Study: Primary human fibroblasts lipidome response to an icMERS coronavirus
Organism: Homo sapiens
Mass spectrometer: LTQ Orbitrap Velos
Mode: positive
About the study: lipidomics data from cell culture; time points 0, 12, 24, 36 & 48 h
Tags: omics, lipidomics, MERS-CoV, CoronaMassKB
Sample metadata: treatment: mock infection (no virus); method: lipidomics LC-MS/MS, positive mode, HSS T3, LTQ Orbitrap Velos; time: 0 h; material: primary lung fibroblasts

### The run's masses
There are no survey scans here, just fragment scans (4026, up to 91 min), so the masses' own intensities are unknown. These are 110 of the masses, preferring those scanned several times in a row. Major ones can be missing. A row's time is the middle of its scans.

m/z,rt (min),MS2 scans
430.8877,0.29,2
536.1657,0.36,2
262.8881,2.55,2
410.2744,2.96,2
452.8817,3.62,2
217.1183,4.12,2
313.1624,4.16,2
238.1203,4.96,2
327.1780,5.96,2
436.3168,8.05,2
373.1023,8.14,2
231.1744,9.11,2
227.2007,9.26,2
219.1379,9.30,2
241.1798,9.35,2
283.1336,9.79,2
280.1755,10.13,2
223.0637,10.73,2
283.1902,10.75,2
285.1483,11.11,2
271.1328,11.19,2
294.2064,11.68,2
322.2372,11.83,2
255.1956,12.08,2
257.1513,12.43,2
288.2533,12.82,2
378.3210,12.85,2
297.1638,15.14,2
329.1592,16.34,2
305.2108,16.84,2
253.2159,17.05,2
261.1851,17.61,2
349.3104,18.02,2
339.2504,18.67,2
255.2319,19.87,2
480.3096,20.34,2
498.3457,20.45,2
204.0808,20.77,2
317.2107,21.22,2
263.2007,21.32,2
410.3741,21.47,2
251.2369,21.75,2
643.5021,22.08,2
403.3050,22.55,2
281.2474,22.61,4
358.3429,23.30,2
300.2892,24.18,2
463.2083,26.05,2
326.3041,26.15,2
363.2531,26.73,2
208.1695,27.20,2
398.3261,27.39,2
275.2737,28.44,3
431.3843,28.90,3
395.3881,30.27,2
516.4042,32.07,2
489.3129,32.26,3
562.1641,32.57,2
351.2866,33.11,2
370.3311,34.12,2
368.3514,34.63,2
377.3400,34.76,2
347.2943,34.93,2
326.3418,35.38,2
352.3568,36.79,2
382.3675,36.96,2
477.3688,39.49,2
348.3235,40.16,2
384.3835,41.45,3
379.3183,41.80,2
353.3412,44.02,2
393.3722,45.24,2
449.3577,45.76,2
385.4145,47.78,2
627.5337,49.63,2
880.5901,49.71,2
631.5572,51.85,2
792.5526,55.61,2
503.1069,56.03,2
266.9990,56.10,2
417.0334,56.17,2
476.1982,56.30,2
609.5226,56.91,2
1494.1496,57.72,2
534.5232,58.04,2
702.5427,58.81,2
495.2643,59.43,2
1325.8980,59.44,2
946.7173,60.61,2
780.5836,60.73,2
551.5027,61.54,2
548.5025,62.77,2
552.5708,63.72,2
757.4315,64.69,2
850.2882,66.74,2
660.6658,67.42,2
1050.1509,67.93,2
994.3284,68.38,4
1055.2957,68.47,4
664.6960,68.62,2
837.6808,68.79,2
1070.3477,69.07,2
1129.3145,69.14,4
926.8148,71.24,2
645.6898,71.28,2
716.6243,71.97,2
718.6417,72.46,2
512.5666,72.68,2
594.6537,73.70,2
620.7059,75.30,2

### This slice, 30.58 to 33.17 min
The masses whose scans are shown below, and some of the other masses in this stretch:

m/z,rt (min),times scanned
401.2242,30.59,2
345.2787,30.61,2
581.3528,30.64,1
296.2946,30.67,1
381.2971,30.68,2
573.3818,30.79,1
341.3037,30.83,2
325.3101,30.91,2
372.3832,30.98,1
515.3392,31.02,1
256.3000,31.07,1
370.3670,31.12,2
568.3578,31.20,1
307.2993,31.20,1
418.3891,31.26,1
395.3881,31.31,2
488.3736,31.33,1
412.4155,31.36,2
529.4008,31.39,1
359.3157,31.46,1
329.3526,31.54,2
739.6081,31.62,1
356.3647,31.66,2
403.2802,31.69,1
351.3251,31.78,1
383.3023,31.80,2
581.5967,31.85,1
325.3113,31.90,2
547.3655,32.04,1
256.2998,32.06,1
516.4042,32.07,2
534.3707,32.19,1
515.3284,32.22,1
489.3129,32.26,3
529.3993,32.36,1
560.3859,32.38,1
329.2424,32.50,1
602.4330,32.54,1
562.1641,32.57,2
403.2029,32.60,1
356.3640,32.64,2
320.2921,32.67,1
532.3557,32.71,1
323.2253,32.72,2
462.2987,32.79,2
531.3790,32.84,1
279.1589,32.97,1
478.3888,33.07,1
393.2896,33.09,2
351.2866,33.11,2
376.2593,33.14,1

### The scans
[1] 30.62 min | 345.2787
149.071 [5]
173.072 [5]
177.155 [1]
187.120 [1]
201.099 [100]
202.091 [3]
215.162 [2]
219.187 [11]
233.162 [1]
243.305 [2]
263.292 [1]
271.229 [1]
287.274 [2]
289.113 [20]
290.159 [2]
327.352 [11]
Ion formula C23H37O2+; adduct and structure open. This scan alone may not settle the call. Some main peaks are unassigned, so the spectrum may be mixed.

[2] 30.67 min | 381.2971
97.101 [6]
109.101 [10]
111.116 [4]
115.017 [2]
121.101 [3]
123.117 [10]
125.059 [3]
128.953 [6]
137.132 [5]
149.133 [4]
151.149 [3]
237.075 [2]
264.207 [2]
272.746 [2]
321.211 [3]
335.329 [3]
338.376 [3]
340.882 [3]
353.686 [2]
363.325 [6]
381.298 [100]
Best ion formula, uncertain: C21H42NaO4+. This scan alone may not settle the call. Confidence 0.76.
Assigned peaks: 97.101: C7H13+; 109.101: C8H13+; 111.116: C8H15+; 121.101: C9H13+; 123.117: C9H15+; 125.059: C7H9O2+; 137.132: C10H17+; 149.133: C11H17+; 151.149: C11H19+; 381.298: C21H42NaO4+ precursor

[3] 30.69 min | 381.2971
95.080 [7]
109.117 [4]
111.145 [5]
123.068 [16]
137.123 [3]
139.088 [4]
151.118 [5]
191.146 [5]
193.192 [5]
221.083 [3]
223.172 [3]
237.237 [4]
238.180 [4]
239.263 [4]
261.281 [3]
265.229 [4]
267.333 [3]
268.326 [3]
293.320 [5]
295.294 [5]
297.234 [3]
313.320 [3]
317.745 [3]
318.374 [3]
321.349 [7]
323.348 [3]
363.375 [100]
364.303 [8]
Best ion formula, uncertain: C21H42NaO4+. This scan alone may not settle the call. Some main peaks are unassigned, so the spectrum may be mixed.

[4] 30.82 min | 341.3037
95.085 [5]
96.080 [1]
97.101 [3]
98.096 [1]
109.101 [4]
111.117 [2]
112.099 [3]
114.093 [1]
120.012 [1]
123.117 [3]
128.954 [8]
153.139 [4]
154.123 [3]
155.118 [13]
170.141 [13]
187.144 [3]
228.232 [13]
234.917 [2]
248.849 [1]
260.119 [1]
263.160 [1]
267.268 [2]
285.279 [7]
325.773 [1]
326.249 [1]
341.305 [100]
Best ion formula, uncertain: C21H41O3+.

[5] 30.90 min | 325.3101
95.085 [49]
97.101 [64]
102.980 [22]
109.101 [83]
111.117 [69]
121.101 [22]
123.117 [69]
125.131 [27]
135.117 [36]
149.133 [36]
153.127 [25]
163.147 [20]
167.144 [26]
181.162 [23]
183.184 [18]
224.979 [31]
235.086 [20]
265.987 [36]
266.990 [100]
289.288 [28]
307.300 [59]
Ion C21H41O2+, likely [M+H]+ of C21H40O2; structure open. Confidence 0.72.
Assigned peaks: 95.085: C7H11+; 97.101: C7H13+; 109.101: C8H13+; 111.117: C8H15+; 121.101: C9H13+; 123.117: C9H15+; 125.131: C9H17+; 135.117: C10H15+; 149.133: C11H17+; 153.127: C10H17O+; 163.147: C12H19+; 289.288: C21H37+ (2 H2O lost); 307.300: C21H39O+ (H2O lost)

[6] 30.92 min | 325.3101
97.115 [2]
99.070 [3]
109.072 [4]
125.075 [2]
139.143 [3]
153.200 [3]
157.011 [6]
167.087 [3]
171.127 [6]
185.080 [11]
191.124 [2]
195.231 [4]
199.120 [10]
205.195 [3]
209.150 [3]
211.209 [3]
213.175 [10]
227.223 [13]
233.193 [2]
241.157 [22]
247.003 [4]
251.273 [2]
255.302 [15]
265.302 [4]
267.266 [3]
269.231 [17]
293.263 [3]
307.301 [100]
Ion C21H41O2+, likely [M+H]+ of C21H40O2; structure open.

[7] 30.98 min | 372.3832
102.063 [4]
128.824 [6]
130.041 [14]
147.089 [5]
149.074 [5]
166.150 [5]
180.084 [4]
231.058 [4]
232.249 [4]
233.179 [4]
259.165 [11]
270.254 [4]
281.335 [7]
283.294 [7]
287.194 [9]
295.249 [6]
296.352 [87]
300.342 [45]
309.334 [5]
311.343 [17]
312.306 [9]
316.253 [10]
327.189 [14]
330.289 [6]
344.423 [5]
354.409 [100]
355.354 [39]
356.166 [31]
Best ion formula, uncertain: C23H50NO2+.

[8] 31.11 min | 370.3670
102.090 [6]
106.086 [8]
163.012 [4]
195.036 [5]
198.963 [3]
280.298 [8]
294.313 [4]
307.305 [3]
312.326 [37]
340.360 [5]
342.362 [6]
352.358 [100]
Ion C23H48NO2+, likely [M+H]+ of C23H47NO2; structure open. Confidence 0.75.
Assigned peaks: 102.090: C5H12NO+; 106.086: C4H12NO2+; 312.326: C20H42NO+ (C3H6O lost); 352.358: C23H46NO+ (H2O lost)

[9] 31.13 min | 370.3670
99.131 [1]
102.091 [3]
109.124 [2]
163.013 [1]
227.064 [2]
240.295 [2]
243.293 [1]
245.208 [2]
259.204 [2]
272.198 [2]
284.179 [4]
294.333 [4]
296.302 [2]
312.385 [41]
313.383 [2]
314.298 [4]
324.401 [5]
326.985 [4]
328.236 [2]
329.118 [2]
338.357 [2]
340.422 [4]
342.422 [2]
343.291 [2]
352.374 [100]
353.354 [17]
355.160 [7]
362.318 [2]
Ion formula C23H48NO2+; adduct and structure open. This scan alone may not settle the call. Some main peaks are unassigned, so the spectrum may be mixed.

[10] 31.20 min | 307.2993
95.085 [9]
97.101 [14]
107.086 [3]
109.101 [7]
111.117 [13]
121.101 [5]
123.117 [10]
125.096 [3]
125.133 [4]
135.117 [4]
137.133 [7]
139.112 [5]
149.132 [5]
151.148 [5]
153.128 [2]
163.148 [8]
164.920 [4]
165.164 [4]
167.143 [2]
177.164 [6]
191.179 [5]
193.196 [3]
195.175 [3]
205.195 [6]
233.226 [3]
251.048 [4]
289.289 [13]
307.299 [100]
Ion formula C21H39O+; adduct and structure open. Confidence 1.00.
Assigned peaks: 95.085: C7H11+; 97.101: C7H13+; 107.086: C8H11+; 109.101: C8H13+; 111.117: C8H15+; 121.101: C9H13+; 123.117: C9H15+; 125.096: C8H13O+; 125.133: C9H17+; 135.117: C10H15+; 137.133: C10H17+; 139.112: C9H15O+; 149.132: C11H17+; 151.148: C11H19+; 153.128: C10H17O+; 163.148: C12H19+; 165.164: C12H21+; 167.143: C11H19O+; 177.164: C13H21+; 191.179: C14H23+; 193.196: C14H25+; 205.195: C15H25+; 233.226: C17H29+ (C4H10O lost); 289.289: C21H37+ (H2O lost); 307.299: C21H39O+ precursor

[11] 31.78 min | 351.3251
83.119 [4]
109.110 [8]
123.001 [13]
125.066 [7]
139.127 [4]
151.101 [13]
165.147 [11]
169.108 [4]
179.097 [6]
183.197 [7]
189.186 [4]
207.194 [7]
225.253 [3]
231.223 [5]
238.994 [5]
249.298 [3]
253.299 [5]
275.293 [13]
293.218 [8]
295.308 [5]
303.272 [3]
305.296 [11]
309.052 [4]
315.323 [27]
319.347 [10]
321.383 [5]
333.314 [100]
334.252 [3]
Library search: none. Ranked ion formulas (unconfirmed): C23H43O2+, score 0.51. Neutral losses: H2O to 333.314.

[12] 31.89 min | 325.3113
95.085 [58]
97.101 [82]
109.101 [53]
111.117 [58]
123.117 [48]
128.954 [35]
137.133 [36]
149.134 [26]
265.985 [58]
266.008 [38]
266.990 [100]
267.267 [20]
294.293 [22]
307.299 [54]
Ion C21H41O2+, likely [M+H]+ of C21H40O2; structure open. Confidence 0.71.
Assigned peaks: 95.085: C7H11+; 97.101: C7H13+; 109.101: C8H13+; 111.117: C8H15+; 123.117: C9H15+; 137.133: C10H17+; 267.267: C18H35O+ (C3H6O lost); 307.299: C21H39O+ (H2O lost)

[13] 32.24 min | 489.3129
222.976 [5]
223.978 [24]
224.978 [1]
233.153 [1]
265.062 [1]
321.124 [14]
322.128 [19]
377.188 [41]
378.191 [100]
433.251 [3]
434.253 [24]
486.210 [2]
Ion formula C29H46O4P+; adduct and structure open. This scan alone may not settle the call. Some main peaks are unassigned, so the spectrum may be mixed.

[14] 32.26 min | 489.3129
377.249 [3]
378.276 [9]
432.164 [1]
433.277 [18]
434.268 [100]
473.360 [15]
Ion formula C29H46O4P+; adduct and structure open. This scan alone may not settle the call. Some main peaks are unassigned, so the spectrum may be mixed.

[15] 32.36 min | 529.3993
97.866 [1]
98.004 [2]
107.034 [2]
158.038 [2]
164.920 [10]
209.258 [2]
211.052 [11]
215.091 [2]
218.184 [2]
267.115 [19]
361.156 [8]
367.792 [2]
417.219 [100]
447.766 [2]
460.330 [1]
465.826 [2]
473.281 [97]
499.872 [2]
Best ion formula, uncertain: C32H53N2O4+. This ion alone may not settle the call. Some main peaks are unassigned, so the spectrum may be mixed.

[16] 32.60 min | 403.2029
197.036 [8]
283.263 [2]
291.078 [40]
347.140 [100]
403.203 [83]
Best ion formula, uncertain: C23H32O4P+. Confidence 0.60.
Assigned peaks: 197.036: C9H10O3P+; 291.078: C15H16O4P+; 347.140: C19H24O4P+ (C4H8 lost); 403.203: C23H32O4P+ precursor
Structure candidates for C23H31O4P [M+H]+, most likely first: Cc1cc2c(c(C(C)(C)C)c1)OP(=O)(O)Oc1c(cc(C)cc1C(C)(C)C)C2, p=16%; not listed, p=84%

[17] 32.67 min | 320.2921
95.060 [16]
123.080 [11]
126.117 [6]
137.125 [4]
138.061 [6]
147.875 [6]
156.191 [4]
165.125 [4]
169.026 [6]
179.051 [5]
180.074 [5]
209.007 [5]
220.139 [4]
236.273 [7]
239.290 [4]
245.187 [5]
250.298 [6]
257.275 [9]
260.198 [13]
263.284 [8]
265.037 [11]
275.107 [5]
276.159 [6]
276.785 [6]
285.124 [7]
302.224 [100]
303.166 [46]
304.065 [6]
Best ion formula, uncertain: C19H39NNaO+. This ion alone may not settle the call.

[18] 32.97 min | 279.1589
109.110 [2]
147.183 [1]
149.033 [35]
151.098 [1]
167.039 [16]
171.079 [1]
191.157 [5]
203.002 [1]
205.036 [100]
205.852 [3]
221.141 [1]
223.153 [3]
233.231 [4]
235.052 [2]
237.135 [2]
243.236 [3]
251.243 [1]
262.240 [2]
Ion formula C16H23O4+; adduct and structure open. This scan alone may not settle the call. Some main peaks are unassigned, so the spectrum may be mixed.

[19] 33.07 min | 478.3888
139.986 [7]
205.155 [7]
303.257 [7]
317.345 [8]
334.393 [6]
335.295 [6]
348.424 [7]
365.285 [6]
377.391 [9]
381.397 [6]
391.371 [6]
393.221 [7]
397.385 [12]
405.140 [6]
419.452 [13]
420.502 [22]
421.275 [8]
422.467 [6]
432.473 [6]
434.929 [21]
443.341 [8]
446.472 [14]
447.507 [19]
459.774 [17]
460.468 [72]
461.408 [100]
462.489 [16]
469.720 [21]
Best ion formula, uncertain: C29H52NO4+. Some main peaks are unassigned, so the spectrum may be mixed.

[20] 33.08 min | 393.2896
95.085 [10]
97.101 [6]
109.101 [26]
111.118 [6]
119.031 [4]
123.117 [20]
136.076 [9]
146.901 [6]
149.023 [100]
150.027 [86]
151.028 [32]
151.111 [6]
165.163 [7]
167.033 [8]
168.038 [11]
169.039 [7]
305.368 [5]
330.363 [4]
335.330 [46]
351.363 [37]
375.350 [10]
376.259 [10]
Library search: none. No formula scored well. By mass alone: 136.076 C8H10NO+, 123.117 C9H15+, 109.101 C8H13+, 97.101 C7H13+, 95.085 C7H11+.

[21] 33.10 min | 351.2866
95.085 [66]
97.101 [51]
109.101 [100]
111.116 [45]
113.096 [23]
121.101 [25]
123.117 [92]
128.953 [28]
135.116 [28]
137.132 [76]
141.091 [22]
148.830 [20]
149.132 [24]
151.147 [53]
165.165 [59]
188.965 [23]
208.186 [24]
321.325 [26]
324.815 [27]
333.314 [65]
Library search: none. No formula scored well. By mass alone: 149.132 C11H17+, 141.091 C8H13O2+, 137.132 C10H17+, 123.117 C9H15+, 121.101 C9H13+, 113.096 C7H13O+, 111.116 C8H15+, 109.101 C8H13+, 97.101 C7H13+, 95.085 C7H11+.

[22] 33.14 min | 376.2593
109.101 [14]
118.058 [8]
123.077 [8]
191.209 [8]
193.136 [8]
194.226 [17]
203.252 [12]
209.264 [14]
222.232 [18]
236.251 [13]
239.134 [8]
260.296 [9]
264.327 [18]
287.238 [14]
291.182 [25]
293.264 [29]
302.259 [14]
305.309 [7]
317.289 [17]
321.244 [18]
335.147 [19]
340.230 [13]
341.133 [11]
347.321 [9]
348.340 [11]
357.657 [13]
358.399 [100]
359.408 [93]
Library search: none. No formula scored well. Neutral losses: C2H2O3 to 302.259. By mass alone: 109.101 C8H13+.

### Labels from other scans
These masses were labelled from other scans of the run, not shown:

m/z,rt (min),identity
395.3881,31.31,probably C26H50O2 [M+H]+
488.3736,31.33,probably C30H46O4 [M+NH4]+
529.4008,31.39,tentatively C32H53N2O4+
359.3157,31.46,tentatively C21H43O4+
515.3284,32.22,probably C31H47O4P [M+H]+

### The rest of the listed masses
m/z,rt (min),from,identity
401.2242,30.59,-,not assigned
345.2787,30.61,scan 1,probably C23H37O2+ (the spectrum may be mixed)
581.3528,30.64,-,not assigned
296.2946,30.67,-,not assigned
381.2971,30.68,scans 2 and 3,tentatively C21H42NaO4+
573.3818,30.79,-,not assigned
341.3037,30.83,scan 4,tentatively C21H41O3+
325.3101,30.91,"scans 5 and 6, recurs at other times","probably C21H40O2 [M+H]+ (perhaps background, or a peak's tail)"
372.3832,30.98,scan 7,tentatively C23H50NO2+
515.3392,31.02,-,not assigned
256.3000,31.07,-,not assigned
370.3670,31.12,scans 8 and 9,probably C23H47NO2 [M+H]+
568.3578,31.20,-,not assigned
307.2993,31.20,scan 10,C21H39O+
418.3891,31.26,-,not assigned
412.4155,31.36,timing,probably [M+NH4]+ of the molecule that gives 395.3881 (C26H50O2)
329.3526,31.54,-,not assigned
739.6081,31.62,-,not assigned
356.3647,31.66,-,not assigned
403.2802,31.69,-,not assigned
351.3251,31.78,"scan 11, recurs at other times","not assigned (perhaps background, or a peak's tail)"
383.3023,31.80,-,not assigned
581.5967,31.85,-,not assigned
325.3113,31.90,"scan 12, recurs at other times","probably C21H40O2 [M+H]+ (perhaps background, or a peak's tail)"
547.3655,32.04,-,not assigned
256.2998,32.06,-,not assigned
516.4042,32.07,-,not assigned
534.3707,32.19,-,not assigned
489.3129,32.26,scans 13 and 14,probably C29H46O4P+ (the spectrum may be mixed)
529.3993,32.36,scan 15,tentatively C32H53N2O4+ (the spectrum may be mixed)
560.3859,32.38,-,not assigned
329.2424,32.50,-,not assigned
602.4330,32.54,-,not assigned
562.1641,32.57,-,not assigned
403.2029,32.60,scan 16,tentatively C23H32O4P+
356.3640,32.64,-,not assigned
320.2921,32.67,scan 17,tentatively C19H39NNaO+
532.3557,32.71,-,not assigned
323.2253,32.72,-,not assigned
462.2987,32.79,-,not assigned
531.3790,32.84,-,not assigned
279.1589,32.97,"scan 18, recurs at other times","probably C16H23O4+ (the spectrum may be mixed) (perhaps background, or a peak's tail)"
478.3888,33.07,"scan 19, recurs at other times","tentatively C29H52NO4+ (the spectrum may be mixed) (perhaps background, or a peak's tail)"
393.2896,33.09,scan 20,not assigned
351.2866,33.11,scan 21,not assigned
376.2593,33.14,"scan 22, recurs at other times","not assigned (perhaps background, or a peak's tail)"

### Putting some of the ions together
- At 31.31 min, 2 masses probably come from one molecule, C26H50O2: 395.3881 [M+H]+ and 412.4155 [M+NH4]+.